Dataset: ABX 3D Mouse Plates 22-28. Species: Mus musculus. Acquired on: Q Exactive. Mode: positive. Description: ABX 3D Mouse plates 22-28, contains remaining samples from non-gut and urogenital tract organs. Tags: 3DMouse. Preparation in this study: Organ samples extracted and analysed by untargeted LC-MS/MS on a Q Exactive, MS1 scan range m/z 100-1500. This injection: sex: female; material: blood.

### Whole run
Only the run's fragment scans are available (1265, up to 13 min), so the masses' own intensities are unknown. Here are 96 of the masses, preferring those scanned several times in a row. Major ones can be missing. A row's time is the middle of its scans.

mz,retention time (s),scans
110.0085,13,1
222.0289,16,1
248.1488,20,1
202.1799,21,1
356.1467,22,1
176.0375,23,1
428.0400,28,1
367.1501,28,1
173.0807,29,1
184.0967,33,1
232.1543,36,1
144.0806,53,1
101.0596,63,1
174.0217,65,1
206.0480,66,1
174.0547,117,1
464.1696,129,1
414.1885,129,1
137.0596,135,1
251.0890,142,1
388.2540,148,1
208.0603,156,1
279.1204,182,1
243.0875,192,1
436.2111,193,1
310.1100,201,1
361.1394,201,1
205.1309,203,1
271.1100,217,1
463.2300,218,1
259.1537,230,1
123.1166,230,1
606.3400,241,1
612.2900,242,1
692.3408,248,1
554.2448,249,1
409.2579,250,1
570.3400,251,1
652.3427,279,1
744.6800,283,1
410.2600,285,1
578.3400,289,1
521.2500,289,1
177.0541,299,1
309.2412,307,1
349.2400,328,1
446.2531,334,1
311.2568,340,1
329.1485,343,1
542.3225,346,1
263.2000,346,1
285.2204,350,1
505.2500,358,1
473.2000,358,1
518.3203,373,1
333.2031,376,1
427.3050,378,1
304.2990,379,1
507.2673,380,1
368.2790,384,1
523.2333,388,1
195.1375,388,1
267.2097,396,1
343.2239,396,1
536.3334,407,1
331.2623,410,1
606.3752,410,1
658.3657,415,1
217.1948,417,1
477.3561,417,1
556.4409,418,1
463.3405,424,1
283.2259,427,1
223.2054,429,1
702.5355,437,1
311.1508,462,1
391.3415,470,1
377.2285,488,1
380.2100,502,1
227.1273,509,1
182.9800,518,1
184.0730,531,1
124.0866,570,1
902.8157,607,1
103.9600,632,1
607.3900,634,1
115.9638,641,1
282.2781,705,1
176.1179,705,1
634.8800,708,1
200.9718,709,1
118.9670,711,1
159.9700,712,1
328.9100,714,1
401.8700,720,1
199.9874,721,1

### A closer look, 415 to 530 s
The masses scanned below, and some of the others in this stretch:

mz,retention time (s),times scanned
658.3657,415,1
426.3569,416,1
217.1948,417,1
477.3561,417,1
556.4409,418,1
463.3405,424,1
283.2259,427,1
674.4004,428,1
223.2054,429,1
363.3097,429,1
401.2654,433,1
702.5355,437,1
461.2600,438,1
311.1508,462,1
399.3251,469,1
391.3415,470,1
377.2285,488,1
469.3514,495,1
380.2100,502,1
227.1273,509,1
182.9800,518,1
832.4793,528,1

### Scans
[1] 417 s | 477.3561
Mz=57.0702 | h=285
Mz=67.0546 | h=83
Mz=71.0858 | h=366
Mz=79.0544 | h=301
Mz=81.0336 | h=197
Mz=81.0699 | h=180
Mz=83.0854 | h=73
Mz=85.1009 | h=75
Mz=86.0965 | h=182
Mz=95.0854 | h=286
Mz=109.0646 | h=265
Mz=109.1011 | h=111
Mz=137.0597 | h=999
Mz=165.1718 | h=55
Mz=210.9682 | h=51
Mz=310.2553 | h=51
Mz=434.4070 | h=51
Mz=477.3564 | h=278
Precursor ion composition C29H49O5+; no structure assigned.
Assigned peaks:
477.3564: C29H49O5+ (precursor)
137.0597: C8H9O2+
109.1011: C8H13+
109.0646: C7H9O+
95.0854: C7H11+
85.1009: C6H13+
83.0854: C6H11+
81.0699: C6H9+
81.0336: C5H5O+
79.0544: C6H7+
71.0858: C5H11+
67.0546: C5H7+
57.0702: C4H9+

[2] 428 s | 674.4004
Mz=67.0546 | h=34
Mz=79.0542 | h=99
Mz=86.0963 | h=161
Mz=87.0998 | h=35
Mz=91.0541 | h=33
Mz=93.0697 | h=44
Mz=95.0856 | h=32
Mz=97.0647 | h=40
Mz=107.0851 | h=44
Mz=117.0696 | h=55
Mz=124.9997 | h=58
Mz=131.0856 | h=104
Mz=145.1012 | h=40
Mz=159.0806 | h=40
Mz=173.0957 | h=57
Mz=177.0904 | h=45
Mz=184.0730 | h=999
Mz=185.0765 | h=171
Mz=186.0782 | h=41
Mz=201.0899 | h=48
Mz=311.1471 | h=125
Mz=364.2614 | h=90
Tentative composition C32H62NNaO10P+. Another ion of the same compound would help confirm this.
Assigned peaks:
311.1471: C14H24NaO6+
201.0899: C13H13O2+
177.0904: C11H13O2+
173.0957: C12H13O+
159.0806: C11H11O+
131.0856: C10H11+
117.0696: C9H9+
107.0851: C8H11+
93.0697: C7H9+
86.0963: C5H12N+
79.0542: C6H7+

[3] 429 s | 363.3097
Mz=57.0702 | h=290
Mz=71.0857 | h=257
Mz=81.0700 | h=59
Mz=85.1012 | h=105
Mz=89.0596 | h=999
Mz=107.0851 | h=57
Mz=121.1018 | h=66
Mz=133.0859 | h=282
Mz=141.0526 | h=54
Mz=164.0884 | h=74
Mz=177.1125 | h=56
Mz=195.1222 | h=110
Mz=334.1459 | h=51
Formula C20H42O5, ion [M+H]+. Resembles 3,6,9,12-Tetraoxatetracosan-1-ol (CCCCCCCCCCCCOCCOCCOCCOCCO) but not peak for peak; possibly an isomer. Chain isomers are possible.
Assigned peaks:
195.1222: C8H19O5+
85.1012: C6H13+
71.0857: C5H11+
57.0702: C4H9+

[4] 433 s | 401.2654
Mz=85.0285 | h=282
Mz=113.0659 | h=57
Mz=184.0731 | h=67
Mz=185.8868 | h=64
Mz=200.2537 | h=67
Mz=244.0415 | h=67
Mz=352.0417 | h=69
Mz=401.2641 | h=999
Comes out with scan 3, and the two masses fit one molecule, C20H42O5, as [M+H]+ there and [M+K]+ here. Without that clue: Composition C23H38NaO4+; not identified further. Another ion of the same compound would help confirm this.
Assigned peaks:
401.2641: C23H38NaO4+ (precursor)
85.0285: C4H5O2+

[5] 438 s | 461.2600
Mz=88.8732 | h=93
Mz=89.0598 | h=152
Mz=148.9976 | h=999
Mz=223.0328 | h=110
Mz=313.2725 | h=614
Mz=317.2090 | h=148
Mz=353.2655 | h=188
Ion C21H43NaO7P+, likely [M+Na]+ of C21H43O7P; structure open.
Ranked candidates for C21H43O7P [M+Na]+:
CCCCCCCCCCCCCCCC(=O)OCC(O)COP(=O)(OC)OC 0.32
CCCCCCCCCCCCCCCC(=O)OCC(O)COP(=O)(O)OCC 0.22
something else 0.46
Assigned peaks:
353.2655: C19H38NaO4+
313.2725: C19H37O3+
148.9976: C2H7NaO4P+
89.0598: C4H9O2+

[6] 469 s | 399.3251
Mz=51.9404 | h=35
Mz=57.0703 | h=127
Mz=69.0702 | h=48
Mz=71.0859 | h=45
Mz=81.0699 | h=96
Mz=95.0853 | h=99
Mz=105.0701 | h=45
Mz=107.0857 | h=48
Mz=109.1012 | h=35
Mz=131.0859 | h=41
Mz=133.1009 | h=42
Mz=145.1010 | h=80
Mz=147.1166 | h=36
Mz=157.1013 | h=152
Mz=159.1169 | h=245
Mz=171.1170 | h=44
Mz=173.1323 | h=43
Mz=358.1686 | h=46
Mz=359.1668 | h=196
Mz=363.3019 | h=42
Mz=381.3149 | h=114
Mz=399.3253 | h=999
Composition C27H43O2+; not identified further. Class: Steroids and steroid derivatives.
Assigned peaks:
399.3253: C27H43O2+ (precursor)
381.3149: C27H41O+ (H2O lost)
173.1323: C13H17+
171.1170: C13H15+
159.1169: C12H15+
157.1013: C12H13+
147.1166: C11H15+
145.1010: C11H13+
133.1009: C10H13+
131.0859: C10H11+
109.1012: C8H13+
107.0857: C8H11+
105.0701: C8H9+
95.0853: C7H11+
81.0699: C6H9+
71.0859: C5H11+
69.0702: C5H9+
57.0703: C4H9+

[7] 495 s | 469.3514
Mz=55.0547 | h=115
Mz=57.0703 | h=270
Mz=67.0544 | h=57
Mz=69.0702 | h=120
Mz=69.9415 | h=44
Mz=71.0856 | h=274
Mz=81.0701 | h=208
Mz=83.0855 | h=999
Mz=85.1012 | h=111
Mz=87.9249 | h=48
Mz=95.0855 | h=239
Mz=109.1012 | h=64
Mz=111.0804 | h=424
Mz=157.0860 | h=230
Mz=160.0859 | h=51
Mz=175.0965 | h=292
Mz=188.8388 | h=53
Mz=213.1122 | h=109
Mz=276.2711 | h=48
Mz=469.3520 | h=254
Tentative composition C27H49O6+.
Assigned peaks:
469.3520: C27H49O6+ (precursor)
213.1122: C11H17O4+
175.0965: C8H15O4+
157.0860: C8H13O3+
111.0804: C7H11O+
109.1012: C8H13+
95.0855: C7H11+
85.1012: C6H13+
83.0855: C6H11+
81.0701: C6H9+
71.0856: C5H11+
69.0702: C5H9+
67.0544: C5H7+
57.0703: C4H9+
55.0547: C4H7+

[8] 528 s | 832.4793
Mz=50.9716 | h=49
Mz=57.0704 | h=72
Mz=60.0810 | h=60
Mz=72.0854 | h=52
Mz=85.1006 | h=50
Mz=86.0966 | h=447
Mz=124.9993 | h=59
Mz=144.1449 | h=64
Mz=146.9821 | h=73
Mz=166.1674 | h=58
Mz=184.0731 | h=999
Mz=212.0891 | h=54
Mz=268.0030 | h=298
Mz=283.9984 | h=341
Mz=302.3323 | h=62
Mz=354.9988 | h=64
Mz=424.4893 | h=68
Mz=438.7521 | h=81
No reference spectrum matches. No confident formula. Fragments with one fitting formula: 86.0966 C5H12N+, 85.1006 C6H13+, 60.0810 C3H10N+, 57.0704 C4H9+.

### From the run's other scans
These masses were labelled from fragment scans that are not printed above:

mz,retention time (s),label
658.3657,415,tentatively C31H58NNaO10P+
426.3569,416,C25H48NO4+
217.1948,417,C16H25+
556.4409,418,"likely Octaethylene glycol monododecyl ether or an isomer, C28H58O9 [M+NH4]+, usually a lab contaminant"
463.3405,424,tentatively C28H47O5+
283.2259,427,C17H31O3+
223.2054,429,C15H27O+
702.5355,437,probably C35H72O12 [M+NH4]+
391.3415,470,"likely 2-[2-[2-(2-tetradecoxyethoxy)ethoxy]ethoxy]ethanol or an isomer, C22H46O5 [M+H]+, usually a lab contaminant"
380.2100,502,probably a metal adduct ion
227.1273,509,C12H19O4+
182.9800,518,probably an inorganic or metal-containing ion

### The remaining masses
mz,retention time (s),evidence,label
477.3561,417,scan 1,C29H49O5+
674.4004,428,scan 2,tentatively C32H62NNaO10P+
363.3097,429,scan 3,"tentatively 3,6,9,12-Tetraoxatetracosan-1-ol or an isomer, C20H42O5 [M+H]+, usually a lab contaminant"
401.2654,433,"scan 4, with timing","probably C23H38NaO4+, though it may just be [M+K]+ of the molecule that gives 363.3097 (tentatively 3,6,9,12-Tetraoxatetracosan-1-ol or an isomer), usually a lab contaminant"
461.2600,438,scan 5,probably C21H43O7P [M+Na]+
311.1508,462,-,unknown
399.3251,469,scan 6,C27H43O2+
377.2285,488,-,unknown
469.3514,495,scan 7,tentatively C27H49O6+
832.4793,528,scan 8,unknown